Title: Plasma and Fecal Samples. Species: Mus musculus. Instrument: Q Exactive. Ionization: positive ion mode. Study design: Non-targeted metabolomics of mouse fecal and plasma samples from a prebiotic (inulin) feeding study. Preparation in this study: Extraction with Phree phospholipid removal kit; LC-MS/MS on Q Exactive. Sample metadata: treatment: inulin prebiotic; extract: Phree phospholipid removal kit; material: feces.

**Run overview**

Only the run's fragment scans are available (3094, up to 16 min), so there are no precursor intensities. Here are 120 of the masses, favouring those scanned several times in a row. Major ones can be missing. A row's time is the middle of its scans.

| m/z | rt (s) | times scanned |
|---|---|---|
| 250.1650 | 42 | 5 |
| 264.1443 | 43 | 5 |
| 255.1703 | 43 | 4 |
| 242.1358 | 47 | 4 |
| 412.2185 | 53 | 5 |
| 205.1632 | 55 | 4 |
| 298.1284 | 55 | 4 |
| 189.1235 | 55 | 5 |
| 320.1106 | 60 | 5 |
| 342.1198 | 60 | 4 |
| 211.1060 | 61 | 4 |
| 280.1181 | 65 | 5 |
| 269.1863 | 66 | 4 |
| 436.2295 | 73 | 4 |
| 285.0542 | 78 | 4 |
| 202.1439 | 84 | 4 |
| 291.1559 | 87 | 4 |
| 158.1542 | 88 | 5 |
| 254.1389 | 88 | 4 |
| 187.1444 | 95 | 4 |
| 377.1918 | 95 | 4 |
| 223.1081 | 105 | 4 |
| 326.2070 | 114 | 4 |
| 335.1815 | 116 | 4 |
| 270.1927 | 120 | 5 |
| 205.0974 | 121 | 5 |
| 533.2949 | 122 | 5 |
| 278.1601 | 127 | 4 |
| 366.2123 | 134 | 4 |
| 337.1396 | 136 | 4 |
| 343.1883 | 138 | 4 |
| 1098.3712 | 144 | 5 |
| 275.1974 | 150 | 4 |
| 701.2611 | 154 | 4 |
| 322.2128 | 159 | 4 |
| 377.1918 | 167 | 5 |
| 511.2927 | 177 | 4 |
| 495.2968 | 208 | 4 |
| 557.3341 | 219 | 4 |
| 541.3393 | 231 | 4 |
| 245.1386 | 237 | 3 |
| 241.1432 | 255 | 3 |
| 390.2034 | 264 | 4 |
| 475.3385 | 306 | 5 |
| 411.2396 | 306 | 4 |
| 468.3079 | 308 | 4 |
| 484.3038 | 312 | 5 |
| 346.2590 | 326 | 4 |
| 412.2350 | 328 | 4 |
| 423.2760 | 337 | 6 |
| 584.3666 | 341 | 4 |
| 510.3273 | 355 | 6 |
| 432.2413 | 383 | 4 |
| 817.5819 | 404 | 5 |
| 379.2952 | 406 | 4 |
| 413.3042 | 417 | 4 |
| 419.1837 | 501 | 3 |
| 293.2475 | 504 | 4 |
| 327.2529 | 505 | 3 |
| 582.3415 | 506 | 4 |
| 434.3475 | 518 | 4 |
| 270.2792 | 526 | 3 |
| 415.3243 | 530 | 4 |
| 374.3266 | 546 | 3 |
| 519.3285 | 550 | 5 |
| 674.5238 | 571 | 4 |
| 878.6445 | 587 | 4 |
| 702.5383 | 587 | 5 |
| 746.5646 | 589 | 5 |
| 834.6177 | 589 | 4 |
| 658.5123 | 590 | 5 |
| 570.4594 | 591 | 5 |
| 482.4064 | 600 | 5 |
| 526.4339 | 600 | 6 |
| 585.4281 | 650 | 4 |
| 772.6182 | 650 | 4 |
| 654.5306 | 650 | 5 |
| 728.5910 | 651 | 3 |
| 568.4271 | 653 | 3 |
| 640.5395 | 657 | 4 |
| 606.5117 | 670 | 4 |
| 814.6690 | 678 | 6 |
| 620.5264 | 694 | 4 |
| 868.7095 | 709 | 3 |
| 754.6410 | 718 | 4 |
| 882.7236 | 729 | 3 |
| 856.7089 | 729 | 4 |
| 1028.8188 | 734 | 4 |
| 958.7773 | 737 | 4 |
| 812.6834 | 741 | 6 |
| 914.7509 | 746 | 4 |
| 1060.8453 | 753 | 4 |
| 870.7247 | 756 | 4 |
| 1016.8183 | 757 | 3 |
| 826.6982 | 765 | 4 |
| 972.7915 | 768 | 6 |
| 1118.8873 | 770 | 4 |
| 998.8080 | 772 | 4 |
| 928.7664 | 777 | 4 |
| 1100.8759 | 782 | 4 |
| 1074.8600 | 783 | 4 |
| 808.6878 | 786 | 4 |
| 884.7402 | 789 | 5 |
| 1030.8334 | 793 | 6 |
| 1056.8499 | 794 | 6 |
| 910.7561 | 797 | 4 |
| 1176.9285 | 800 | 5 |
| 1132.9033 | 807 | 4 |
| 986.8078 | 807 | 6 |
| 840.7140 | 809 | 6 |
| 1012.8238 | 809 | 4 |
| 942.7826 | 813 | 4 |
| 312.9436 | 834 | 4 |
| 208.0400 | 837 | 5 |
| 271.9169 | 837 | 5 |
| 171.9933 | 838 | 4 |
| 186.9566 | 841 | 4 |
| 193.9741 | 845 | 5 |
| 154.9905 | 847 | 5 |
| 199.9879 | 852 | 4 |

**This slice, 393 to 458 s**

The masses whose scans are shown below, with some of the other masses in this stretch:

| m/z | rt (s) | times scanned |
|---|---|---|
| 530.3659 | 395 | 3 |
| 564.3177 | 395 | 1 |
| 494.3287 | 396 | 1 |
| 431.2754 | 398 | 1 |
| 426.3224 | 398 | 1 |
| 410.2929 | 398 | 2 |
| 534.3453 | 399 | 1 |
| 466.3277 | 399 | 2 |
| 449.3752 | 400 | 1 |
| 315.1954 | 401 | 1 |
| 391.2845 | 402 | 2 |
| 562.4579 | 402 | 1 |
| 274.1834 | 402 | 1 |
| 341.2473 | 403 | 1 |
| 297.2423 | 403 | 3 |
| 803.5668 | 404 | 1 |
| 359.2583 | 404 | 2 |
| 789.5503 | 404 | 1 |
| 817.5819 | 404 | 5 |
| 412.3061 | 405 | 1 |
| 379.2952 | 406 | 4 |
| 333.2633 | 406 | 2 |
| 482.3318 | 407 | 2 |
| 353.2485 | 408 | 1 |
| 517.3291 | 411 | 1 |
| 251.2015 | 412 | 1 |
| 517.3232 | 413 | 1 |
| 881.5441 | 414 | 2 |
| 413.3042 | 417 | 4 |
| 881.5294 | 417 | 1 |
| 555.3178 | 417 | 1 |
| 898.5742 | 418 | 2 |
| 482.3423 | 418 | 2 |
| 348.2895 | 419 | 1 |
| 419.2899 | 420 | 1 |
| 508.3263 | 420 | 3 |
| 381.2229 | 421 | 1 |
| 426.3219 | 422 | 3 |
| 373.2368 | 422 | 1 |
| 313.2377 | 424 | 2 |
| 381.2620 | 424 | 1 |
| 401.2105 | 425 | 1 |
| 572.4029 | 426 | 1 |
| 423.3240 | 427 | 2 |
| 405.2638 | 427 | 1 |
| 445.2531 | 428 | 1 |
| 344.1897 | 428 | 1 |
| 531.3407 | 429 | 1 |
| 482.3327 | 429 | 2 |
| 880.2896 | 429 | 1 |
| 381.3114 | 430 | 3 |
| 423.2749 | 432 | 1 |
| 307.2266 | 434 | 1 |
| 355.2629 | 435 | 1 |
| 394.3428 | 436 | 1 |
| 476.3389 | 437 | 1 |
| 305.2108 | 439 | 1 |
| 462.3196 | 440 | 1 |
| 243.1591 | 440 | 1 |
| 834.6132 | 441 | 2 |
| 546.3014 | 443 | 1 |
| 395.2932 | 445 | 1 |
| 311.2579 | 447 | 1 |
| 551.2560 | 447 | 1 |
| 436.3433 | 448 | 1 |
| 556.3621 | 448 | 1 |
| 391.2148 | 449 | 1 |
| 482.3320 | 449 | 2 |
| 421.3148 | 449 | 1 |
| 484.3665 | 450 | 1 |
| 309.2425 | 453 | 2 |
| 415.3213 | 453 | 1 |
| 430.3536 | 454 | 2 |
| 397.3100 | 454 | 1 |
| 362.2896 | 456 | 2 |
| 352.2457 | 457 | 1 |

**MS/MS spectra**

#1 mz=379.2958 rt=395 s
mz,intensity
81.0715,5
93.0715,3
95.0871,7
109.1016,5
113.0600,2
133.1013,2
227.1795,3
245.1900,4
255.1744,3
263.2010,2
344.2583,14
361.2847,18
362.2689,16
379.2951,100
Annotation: The ion is C22H39N2O3+. This scan alone may not settle the call.
Peak assignments: 379.2951 C22H39N2O3+ precursor | 362.2689 C22H36NO3+ | 361.2847 C22H37N2O2+ | 344.2583 C22H34NO2+ | 263.2010 C17H27O2+ | 245.1900 C17H25O+ | 133.1013 C10H13+ | 113.0600 C6H9O2+ | 109.1016 C8H13+

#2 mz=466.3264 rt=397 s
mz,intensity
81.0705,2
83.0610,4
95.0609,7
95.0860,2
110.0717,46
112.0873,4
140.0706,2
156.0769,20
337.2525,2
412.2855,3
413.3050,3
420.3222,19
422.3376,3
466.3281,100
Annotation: The ion is C25H44N3O5+.
Peak assignments: 466.3281 C25H44N3O5+ precursor | 422.3376 C24H44N3O3+ | 420.3222 C24H42N3O3+ | 337.2525 C24H33O+ | 156.0769 C6H10N3O2+ | 112.0873 C5H10N3+ | 110.0717 C5H8N3+ | 95.0609 C5H7N2+ | 83.0610 C4H7N2+

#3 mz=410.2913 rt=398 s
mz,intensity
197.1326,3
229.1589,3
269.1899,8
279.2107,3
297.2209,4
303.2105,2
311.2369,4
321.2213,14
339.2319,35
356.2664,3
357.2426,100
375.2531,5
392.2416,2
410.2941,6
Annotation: Likely formula C23H36O5 ([M+NH4]+, ion C23H40NO5+). Class: Steroids and steroid derivatives.
Peak assignments: 410.2941 C23H40NO5+ precursor | 375.2531 C23H35O4+ | 357.2426 C23H33O3+ | 339.2319 C23H31O2+ | 321.2213 C23H29O+
Ranked candidates for C23H36O5 [M+NH4]+: CC(CC(=O)O)C1CCC2C3C(O)CC4CC(=O)CCC4(C)C3CC(O)C12C, p=0.37 | CC12CCC(=O)CC1CC(O)C1C2CC(O)C2(C)C(CCCC(=O)O)CCC12, p=0.07 | CC(CCC(=O)O)C1CCC2C3C(O)CC4CC(O)CCC4(C)C3CC3OC312, p=0.06 | 20,22-dihydrodigoxigenin, CC12CCC(O)CC1CCC1C2CC(O)C2(C)C(C3COC(=O)C3)CCC12O, p=0.04 | something else, p=0.46

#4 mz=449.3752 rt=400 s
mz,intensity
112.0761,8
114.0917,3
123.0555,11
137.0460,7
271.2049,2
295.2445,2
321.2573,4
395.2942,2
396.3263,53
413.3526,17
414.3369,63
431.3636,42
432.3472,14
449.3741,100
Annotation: Likely formula C27H48N2O3 ([M+H]+, ion C27H49N2O3+).
Peak assignments: 449.3741 C27H49N2O3+ precursor | 432.3472 C27H46NO3+ | 431.3636 C27H47N2O2+ | 414.3369 C27H44NO2+ | 413.3526 C27H45N2O+ | 396.3263 C27H42NO+ | 321.2573 C24H33+ | 123.0555 C6H7N2O+ | 114.0917 C6H12NO+ | 112.0761 C6H10NO+
Ranked candidates for C27H48N2O3 [M+H]+: CC(CCC(=O)NCCCN)C1CCC2C3CCC4CC(O)CCC4(C)C3CC(O)C12C (in silico), p=0.10 | CC(CCC(=O)NCCCN)C1CCC2C3C(O)CC4CCCCC4(C)C3CC(O)C12C (in silico), p=0.09 | something else, p=0.81

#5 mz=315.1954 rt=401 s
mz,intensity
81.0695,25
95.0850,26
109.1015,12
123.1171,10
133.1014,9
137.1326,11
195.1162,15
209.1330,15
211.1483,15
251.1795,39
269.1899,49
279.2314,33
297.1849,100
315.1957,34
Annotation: The ion is C20H27O3+. Class: Prenol lipids.
Peak assignments: 315.1957 C20H27O3+ precursor | 297.1849 C20H25O2+ | 269.1899 C19H25O+ | 251.1795 C19H23+ | 211.1483 C16H19+ | 209.1330 C16H17+ | 137.1326 C10H17+ | 133.1014 C10H13+ | 123.1171 C9H15+ | 109.1015 C8H13+ | 95.0850 C7H11+ | 81.0695 C6H9+

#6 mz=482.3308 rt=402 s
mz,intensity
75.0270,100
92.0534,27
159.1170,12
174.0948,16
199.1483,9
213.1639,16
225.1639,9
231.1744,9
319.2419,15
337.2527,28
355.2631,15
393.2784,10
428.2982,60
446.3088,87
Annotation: Likely formula C27H47NO4S ([M+H]+, ion C27H48NO4S+).
Peak assignments: 446.3088 C27H44NO2S+ | 428.2982 C27H42NOS+ | 355.2631 C24H35O2+ | 337.2527 C24H33O+ | 319.2419 C24H31+ | 231.1744 C16H23O+ | 225.1639 C17H21+ | 213.1639 C16H21+ | 199.1483 C15H19+ | 174.0948 C8H16NOS+ | 159.1170 C12H15+ | 92.0534 C3H10NS+ | 75.0270 C3H7S+
Ranked candidates for C27H47NO4S [M+H]+: CSCCNC(=O)CCC(C)C1CCC2C3C(O)CC4CC(O)CCC4(C)C3CC(O)C12C, p=0.45 | CSCCNC(=O)CCC(C)C1CCC2C3C(O)C(O)C4CC(O)CCC4(C)C3CCC12C, p=0.14 | CSCCNC(=O)CCC(C)C1C(O)CC2C3C(O)CC4CC(O)CCC4(C)C3CCC21C (in silico), p=0.03 | something else, p=0.38

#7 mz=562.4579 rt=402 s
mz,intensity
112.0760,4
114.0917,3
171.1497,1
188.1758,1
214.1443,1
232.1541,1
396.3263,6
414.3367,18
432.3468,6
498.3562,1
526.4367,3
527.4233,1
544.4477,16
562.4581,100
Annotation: Likely formula C33H59N3O4 ([M+H]+, ion C33H60N3O4+).
Peak assignments: 562.4581 C33H60N3O4+ precursor | 544.4477 C33H58N3O3+ | 527.4233 C33H55N2O3+ | 526.4367 C33H56N3O2+ | 432.3468 C27H46NO3+ | 414.3367 C27H44NO2+ | 232.1541 C11H22NO4+ | 214.1443 C11H20NO3+ | 188.1758 C9H22N3O+ | 171.1497 C9H19N2O+ | 114.0917 C6H12NO+ | 112.0760 C6H10NO+

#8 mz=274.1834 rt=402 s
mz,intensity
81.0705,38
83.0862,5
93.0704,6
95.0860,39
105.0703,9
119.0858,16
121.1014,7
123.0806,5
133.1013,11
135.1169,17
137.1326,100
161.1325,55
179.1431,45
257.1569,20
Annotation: The ion is C14H28NO2S+.
Peak assignments: 257.1569 C14H25O2S+ | 179.1431 C12H19O+ | 161.1325 C12H17+ | 137.1326 C10H17+ | 135.1169 C10H15+ | 133.1013 C10H13+ | 123.0806 C8H11O+ | 121.1014 C9H13+ | 119.0858 C9H11+ | 105.0703 C8H9+ | 95.0860 C7H11+ | 93.0704 C7H9+ | 83.0862 C6H11+ | 81.0705 C6H9+

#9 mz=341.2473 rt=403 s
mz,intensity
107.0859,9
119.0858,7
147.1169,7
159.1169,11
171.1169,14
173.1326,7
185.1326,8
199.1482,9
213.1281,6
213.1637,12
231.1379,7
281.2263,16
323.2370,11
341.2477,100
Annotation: The ion is C23H33O2+.
Peak assignments: 341.2477 C23H33O2+ precursor | 323.2370 C23H31O+ | 281.2263 C21H29+ | 231.1379 C15H19O2+ | 213.1637 C16H21+ | 213.1281 C15H17O+ | 199.1482 C15H19+ | 185.1326 C14H17+ | 173.1326 C13H17+ | 171.1169 C13H15+ | 159.1169 C12H15+ | 147.1169 C11H15+ | 119.0858 C9H11+ | 107.0859 C8H11+

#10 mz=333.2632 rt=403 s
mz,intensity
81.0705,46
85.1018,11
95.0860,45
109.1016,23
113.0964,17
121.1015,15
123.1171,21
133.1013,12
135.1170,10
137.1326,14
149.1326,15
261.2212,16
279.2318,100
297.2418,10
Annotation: Likely formula C18H36O5 ([M+H]+, ion C18H37O5+).
Peak assignments: 297.2418 C18H33O3+ | 279.2318 C18H31O2+ | 261.2212 C18H29O+ | 149.1326 C11H17+ | 137.1326 C10H17+ | 135.1170 C10H15+ | 133.1013 C10H13+ | 123.1171 C9H15+ | 121.1015 C9H13+ | 113.0964 C7H13O+ | 109.1016 C8H13+ | 95.0860 C7H11+ | 85.1018 C6H13+ | 81.0705 C6H9+
Ranked candidates for C18H36O5 [M+H]+: CCCCCC(O)C(O)CC(O)CCCCCCCCC(=O)O (in silico), p=0.05 | 9,10,13-trihydroxystearic acid, CCCCCC(O)CCC(O)C(O)CCCCCCCC(=O)O, p=0.04 | 9,12,13-trihydroxyoctadecanoic acid, CCCCCC(O)C(O)CCC(O)CCCCCCCC(=O)O (in silico), p=0.03 | something else, p=0.88

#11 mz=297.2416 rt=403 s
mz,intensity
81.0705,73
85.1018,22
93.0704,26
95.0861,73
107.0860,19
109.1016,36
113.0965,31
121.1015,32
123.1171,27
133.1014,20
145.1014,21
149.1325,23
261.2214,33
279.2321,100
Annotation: The ion is C18H33O3+.
Peak assignments: 279.2321 C18H31O2+ | 261.2214 C18H29O+ | 149.1325 C11H17+ | 145.1014 C11H13+ | 133.1014 C10H13+ | 123.1171 C9H15+ | 121.1015 C9H13+ | 113.0965 C7H13O+ | 109.1016 C8H13+ | 107.0860 C8H11+ | 95.0861 C7H11+ | 93.0704 C7H9+ | 85.1018 C6H13+ | 81.0705 C6H9+

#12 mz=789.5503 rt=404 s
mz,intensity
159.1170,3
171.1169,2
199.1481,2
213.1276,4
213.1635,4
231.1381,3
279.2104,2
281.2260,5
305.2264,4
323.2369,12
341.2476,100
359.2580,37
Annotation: The ion is C46H77O10+.
Peak assignments: 359.2580 C23H35O3+ | 341.2476 C23H33O2+ | 323.2369 C23H31O+ | 281.2260 C21H29+

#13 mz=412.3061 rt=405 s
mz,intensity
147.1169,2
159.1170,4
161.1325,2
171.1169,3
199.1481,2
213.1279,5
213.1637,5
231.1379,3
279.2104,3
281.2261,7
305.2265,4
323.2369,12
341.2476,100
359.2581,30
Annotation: Tentatively Norcholic acid, CC(CC(=O)O)C1CCC2C3C(O)CC4CC(O)CCC4(C)C3CC(O)C12C (C23H38O5, [M+NH4]+). Class: Steroids and steroid derivatives.
Peak assignments: 359.2581 C23H35O3+ | 341.2476 C23H33O2+ | 323.2369 C23H31O+ | 281.2261 C21H29+ | 213.1637 C16H21+ | 213.1279 C15H17O+ | 159.1170 C12H15+
Ranked candidates for C23H38O5 [M+NH4]+: Norcholic acid, CC(CC(=O)O)C1CCC2C3C(O)CC4CC(O)CCC4(C)C3CC(O)C12C, p=0.53 | CC(CCC(=O)O)C1CCC2C1C(O)CC1C2C(O)CC2CC(O)CCC21C, p=0.08 | CC(CCC(=O)O)C1CCC2C3C(O)CC4CC(O)CCC4C3CC(O)C12C, p=0.05 | Noravicholic acid, CC(CC(=O)O)C1C(O)CC2C3C(O)CC4CC(O)CCC4(C)C3CCC21C, p=0.04 | CC(CCC(=O)O)C1C(O)CC2C1CCC1C2C(O)CC2CC(O)CCC21C, p=0.04 | something else, p=0.26

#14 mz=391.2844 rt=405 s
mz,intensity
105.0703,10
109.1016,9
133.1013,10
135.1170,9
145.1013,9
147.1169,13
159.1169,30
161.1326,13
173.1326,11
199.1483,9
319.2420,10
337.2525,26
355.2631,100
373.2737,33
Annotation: Likely formula C24H38O4 ([M+H]+, ion C24H39O4+).
Peak assignments: 373.2737 C24H37O3+ | 355.2631 C24H35O2+ | 337.2525 C24H33O+ | 319.2420 C24H31+ | 199.1483 C15H19+ | 173.1326 C13H17+ | 161.1326 C12H17+ | 159.1169 C12H15+ | 147.1169 C11H15+ | 145.1013 C11H13+ | 135.1170 C10H15+ | 133.1013 C10H13+ | 109.1016 C8H13+ | 105.0703 C8H9+
Ranked candidates for C24H38O4 [M+H]+: CC(CCC(=O)O)C1CCC2C3CC(=O)C4CC(O)CCC4(C)C3CCC12C, p=0.09 | 3beta,7beta-Dihydroxychol-5-en-24-oic Acid, CC(CCC(=O)O)C1CCC2C3C(O)C=C4CC(O)CCC4(C)C3CCC12C, p=0.05 | something else, p=0.86

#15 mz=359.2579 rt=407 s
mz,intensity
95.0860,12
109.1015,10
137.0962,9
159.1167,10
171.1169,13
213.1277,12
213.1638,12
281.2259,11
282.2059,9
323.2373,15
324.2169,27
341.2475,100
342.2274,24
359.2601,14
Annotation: Elutes with scan 13, and the two masses fit one molecule, C23H38O5, as [M+NH4]+ there and [M+H-2H2O]+ here. The ion is then C23H35O3+.
Peak assignments: 359.2601 C23H35O3+ precursor | 341.2475 C23H33O2+ | 323.2373 C23H31O+ | 281.2259 C21H29+ | 213.1638 C16H21+ | 213.1277 C15H17O+ | 171.1169 C13H15+ | 159.1167 C12H15+ | 137.0962 C9H13O+ | 109.1015 C8H13+ | 95.0860 C7H11+

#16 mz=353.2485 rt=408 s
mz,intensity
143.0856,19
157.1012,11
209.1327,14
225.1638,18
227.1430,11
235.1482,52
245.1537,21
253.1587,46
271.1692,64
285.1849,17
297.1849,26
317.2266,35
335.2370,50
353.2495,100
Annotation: The ion is C24H33O2+. Possibly formed in the source.
Peak assignments: 353.2495 C24H33O2+ precursor | 335.2370 C24H31O+ | 317.2266 C24H29+ | 297.1849 C20H25O2+ | 285.1849 C19H25O2+ | 271.1692 C18H23O2+ | 253.1587 C18H21O+ | 245.1537 C16H21O2+ | 235.1482 C18H19+ | 227.1430 C16H19O+ | 225.1638 C17H21+ | 209.1327 C16H17+ | 157.1012 C12H13+ | 143.0856 C11H11+

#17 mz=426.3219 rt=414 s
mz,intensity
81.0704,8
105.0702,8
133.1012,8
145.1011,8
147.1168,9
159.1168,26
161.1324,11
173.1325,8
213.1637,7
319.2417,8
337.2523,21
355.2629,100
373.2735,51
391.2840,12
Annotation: The ion is C24H44NO5+. Class: Steroids and steroid derivatives.
Peak assignments: 391.2840 C24H39O4+ | 373.2735 C24H37O3+ | 355.2629 C24H35O2+ | 337.2523 C24H33O+ | 213.1637 C16H21+ | 173.1325 C13H17+ | 161.1324 C12H17+ | 159.1168 C12H15+ | 147.1168 C11H15+ | 145.1011 C11H13+ | 133.1012 C10H13+ | 105.0702 C8H9+ | 81.0704 C6H9+

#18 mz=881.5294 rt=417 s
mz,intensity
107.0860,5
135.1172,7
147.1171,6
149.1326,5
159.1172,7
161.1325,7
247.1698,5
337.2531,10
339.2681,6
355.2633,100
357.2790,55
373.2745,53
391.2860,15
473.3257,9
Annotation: Low-mass fragments fit 161.1325 C12H17+, 159.1172 C12H15+, 149.1326 C11H17+, 147.1171 C11H15+, 135.1172 C10H15+, 107.0860 C8H11+.

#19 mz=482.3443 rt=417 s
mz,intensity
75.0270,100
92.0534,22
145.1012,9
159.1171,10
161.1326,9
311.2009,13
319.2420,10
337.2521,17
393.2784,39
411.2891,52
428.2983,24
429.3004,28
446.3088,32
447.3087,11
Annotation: Mass differences fit H2O + NH3 to 447.3087. Low-mass fragments fit 161.1326 C12H17+, 159.1171 C12H15+, 145.1012 C11H13+.

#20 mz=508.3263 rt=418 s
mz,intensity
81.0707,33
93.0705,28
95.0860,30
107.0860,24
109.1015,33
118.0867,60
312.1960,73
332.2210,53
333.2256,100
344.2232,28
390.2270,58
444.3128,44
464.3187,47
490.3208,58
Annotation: Best ion formula, uncertain: C28H46NO7+.
Peak assignments: 444.3128 C27H42NO4+ | 390.2270 C22H32NO5+ | 344.2232 C21H30NO3+ | 332.2210 C20H30NO3+ | 118.0867 C5H12NO2+ | 109.1015 C8H13+ | 107.0860 C8H11+ | 95.0860 C7H11+ | 93.0705 C7H9+ | 81.0707 C6H9+

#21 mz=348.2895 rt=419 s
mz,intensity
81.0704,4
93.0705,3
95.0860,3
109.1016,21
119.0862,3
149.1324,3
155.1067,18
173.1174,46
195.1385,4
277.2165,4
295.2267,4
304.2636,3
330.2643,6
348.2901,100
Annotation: Best ion formula, uncertain: C22H38NO2+.

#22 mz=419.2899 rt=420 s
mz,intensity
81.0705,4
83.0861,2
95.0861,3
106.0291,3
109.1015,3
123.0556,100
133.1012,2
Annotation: Ranked ion formulas (unconfirmed): C24H39N2O4+, score 0.65. The first would be C24H38N2O4 as [M+H]+. Under C24H39N2O4+: peaks explained: 123.0556 C6H7N2O+, 81.0705 C6H9+.

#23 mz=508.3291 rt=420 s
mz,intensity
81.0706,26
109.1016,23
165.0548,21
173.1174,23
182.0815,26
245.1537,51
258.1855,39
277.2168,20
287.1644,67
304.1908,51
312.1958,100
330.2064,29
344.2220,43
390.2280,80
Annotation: Low-mass fragments fit 109.1016 C8H13+, 81.0706 C6H9+.

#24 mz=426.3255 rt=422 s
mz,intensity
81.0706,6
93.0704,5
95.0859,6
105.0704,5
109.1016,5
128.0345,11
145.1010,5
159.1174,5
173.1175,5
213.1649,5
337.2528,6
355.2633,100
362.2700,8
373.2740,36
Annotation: Low-mass fragments fit 173.1175 C9H17O3+, 159.1174 C12H15+, 128.0345 C5H6NO3+, 109.1016 C8H13+, 95.0859 C7H11+, 81.0706 C6H9+.

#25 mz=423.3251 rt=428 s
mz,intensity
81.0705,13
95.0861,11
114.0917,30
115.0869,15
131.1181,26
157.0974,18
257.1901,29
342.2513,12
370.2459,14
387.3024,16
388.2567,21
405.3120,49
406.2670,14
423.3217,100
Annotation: Low-mass fragments fit 157.0974 C7H13N2O2+, 131.1181 C6H15N2O+, 115.0869 C5H11N2O+, 114.0917 C6H12NO+, 95.0861 C7H11+, 81.0705 C6H9+.

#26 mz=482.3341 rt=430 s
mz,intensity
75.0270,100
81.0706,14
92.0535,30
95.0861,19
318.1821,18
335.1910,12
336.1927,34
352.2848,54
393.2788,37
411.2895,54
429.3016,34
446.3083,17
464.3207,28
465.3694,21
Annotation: Low-mass fragments fit 95.0861 C7H11+, 81.0706 C6H9+.

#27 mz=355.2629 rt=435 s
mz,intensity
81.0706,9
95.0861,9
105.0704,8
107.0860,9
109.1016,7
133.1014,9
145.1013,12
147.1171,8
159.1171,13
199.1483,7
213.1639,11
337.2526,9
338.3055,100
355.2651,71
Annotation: The ion is C24H35O2+. Possibly formed in the source.

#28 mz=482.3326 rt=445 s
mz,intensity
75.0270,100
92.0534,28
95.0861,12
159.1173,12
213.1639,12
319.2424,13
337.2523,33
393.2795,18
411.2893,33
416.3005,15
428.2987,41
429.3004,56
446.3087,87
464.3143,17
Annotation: Tentatively CSCCNC(=O)CCC(C)C1CCC2C3C(O)C(O)C4CC(O)CCC4(C)C3CCC12C (C27H47NO4S, [M+H]+). Class: Steroids and steroid derivatives.
Peak assignments: 446.3087 C27H44NO2S+ | 428.2987 C27H42NOS+ | 416.3005 C26H42NOS+ | 337.2523 C24H33O+ | 319.2424 C24H31+ | 213.1639 C16H21+ | 159.1173 C12H15+ | 95.0861 C7H11+ | 92.0534 C3H10NS+ | 75.0270 C3H7S+
Ranked candidates for C27H47NO4S [M+H]+: CSCCNC(=O)CCC(C)C1CCC2C3C(O)C(O)C4CC(O)CCC4(C)C3CCC12C, p=0.54 | CSCCNC(=O)CCC(C)C1CCC2C3C(O)CC4CC(O)CCC4(C)C3CC(O)C12C, p=0.17 | something else, p=0.29

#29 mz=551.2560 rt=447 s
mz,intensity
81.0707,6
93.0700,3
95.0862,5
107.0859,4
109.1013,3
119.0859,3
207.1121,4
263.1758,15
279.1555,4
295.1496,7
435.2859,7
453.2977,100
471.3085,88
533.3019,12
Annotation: Low-mass fragments fit 95.0862 C7H11+, 81.0707 C6H9+.

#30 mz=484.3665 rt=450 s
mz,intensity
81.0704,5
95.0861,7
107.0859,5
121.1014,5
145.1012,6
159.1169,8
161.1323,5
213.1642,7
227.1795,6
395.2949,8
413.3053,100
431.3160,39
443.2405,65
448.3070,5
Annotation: Likely CC(CCCC(CO)C(=O)O)C1CCC2C3C(O)CC4CC(O)CCC4(C)C3CC(O)C12C or a close isomer (C27H46O6, [M+NH4]+).
Peak assignments: 431.3160 C27H43O4+ | 413.3053 C27H41O3+ | 395.2949 C27H39O2+ | 227.1795 C17H23+ | 213.1642 C16H21+ | 161.1323 C12H17+ | 159.1169 C12H15+ | 145.1012 C11H13+ | 121.1014 C9H13+ | 107.0859 C8H11+ | 95.0861 C7H11+ | 81.0704 C6H9+
Ranked candidates for C27H46O6 [M+NH4]+: CC(CCCC(CO)C(=O)O)C1CCC2C3C(O)CC4CC(O)CCC4(C)C3CC(O)C12C, p=0.08 | CC(CCC(O)C(C)C(=O)O)C1CCC2C3C(O)CC4CC(O)CCC4(C)C3CC(O)C12C, p=0.07 | CC(CCCC(C)C1CCC2C3C(O)CC4CC(O)CC(O)C4(C)C3CC(O)C12C)C(=O)O, p=0.03 | something else, p=0.82

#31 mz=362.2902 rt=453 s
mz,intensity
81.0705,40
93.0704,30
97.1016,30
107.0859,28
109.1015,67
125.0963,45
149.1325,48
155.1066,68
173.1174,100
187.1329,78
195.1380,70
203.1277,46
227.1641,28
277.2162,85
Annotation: Likely formula C19H36O5 ([M+NH4]+, ion C19H40NO5+). Class: Fatty Acyls.
Peak assignments: 277.2162 C18H29O2+ | 203.1277 C10H19O4+ | 195.1380 C12H19O2+ | 187.1329 C10H19O3+ | 173.1174 C9H17O3+ | 155.1066 C9H15O2+ | 149.1325 C11H17+ | 125.0963 C8H13O+ | 109.1015 C8H13+ | 107.0859 C8H11+ | 97.1016 C7H13+ | 93.0704 C7H9+ | 81.0705 C6H9+

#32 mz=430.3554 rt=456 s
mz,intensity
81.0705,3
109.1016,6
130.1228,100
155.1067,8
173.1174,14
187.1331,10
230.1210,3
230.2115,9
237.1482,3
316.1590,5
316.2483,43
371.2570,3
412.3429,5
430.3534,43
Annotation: Best ion formula, uncertain: C24H48NO5+.
Peak assignments: 430.3534 C24H48NO5+ precursor | 412.3429 C24H46NO4+ | 316.2483 C17H34NO4+ | 230.2115 C13H28NO2+ | 187.1331 C10H19O3+ | 173.1174 C9H17O3+ | 155.1067 C9H15O2+ | 130.1228 C7H16NO+ | 109.1016 C8H13+

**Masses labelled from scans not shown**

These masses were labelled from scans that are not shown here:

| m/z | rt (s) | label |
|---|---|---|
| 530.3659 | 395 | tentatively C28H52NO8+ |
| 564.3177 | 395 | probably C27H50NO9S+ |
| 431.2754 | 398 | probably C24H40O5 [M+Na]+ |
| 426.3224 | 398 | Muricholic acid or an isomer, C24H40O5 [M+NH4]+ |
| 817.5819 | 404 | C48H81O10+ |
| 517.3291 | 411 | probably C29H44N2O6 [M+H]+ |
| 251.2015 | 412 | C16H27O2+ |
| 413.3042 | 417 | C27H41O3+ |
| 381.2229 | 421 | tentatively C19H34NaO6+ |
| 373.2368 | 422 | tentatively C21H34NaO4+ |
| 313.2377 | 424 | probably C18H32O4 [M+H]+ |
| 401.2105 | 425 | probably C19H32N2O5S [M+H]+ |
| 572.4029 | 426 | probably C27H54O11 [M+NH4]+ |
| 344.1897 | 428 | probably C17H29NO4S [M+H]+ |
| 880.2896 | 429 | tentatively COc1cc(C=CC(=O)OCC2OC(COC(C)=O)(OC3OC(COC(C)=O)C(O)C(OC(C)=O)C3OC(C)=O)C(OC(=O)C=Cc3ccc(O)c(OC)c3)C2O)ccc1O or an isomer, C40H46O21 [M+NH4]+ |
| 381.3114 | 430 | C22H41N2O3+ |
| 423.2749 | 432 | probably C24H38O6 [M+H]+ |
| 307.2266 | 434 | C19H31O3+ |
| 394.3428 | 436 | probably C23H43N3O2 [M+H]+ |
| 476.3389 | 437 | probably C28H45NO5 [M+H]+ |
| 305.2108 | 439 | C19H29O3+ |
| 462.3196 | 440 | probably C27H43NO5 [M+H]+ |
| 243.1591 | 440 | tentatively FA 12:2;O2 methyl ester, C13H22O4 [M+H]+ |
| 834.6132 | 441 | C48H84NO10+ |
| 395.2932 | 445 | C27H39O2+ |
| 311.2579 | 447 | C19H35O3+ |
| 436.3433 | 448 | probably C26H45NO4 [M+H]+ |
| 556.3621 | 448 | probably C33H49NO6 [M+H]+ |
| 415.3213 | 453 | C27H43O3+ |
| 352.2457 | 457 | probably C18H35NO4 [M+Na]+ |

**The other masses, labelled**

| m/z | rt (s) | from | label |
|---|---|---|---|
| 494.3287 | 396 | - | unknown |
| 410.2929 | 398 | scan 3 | probably C23H36O5 [M+NH4]+ |
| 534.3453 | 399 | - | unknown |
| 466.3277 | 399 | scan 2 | C25H44N3O5+ |
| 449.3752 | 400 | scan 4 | probably C27H48N2O3 [M+H]+ |
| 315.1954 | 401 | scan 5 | C20H27O3+ |
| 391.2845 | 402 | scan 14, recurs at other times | probably C24H38O4 [M+H]+ (perhaps background, or a peak's tail) |
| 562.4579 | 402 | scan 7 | probably C33H59N3O4 [M+H]+ |
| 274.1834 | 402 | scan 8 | C14H28NO2S+ |
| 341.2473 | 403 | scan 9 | C23H33O2+ |
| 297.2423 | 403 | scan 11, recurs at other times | C18H33O3+ (perhaps background, or a peak's tail) |
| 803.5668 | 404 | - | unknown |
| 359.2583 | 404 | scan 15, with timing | probably [M+H-2H2O]+ of the molecule that gives 412.3061 (tentatively Norcholic acid) |
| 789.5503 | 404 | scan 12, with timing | probably [2M+H]+ of the molecule that gives 412.3061 (tentatively Norcholic acid) |
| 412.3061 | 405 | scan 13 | tentatively Norcholic acid, C23H38O5 [M+NH4]+ |
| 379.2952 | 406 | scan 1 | probably C22H39N2O3+ |
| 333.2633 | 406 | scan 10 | probably C18H36O5 [M+H]+ |
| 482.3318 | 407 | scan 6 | probably C27H47NO4S [M+H]+ |
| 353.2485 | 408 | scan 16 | C24H33O2+ |
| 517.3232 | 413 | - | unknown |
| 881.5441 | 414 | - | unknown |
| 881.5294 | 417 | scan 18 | unknown |
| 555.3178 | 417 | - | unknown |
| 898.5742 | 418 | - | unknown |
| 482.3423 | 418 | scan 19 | unknown |
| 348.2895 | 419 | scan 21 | tentatively C22H38NO2+ |
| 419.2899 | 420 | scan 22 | unknown |
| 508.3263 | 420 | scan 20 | tentatively C28H46NO7+ |
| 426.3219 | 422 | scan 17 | C24H44NO5+ |
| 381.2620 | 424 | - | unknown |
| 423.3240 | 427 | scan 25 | unknown |
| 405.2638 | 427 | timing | probably [M+H-H2O]+ of the molecule that gives 423.2749 (C24H38O6) |
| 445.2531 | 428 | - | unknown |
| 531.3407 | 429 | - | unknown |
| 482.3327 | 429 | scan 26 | unknown |
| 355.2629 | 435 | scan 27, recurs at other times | probably C24H35O2+ (perhaps background, or a peak's tail) |
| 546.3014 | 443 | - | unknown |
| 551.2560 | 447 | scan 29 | unknown |
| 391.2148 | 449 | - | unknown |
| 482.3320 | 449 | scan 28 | tentatively CSCCNC(=O)CCC(C)C1CCC2C3C(O)C(O)C4CC(O)CCC4(C)C3CCC12C, C27H47NO4S [M+H]+ |
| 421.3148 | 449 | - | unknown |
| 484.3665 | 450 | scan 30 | likely CC(CCCC(CO)C(=O)O)C1CCC2C3C(O)CC4CC(O)CCC4(C)C3CC(O)C12C or an isomer, C27H46O6 [M+NH4]+ |
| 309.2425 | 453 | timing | probably [M+H-2H2O]+ of the molecule that gives 362.2896 (C19H36O5) |
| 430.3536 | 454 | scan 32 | tentatively C24H48NO5+ |
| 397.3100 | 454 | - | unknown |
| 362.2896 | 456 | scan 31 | probably C19H36O5 [M+NH4]+ |

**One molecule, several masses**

- At 405 s, 3 masses probably come from one molecule, tentatively Norcholic acid (C23H38O5): 412.3061 [M+NH4]+, 359.2583 [M+H-2H2O]+ and 789.5503 [2M+H]+.
- At 432 s, 2 masses probably come from one molecule, C24H38O6: 423.2749 [M+H]+ and 405.2638 [M+H-H2O]+.
- At 456 s, 2 masses probably come from one molecule, C19H36O5: 362.2896 [M+NH4]+ and 309.2425 [M+H-2H2O]+.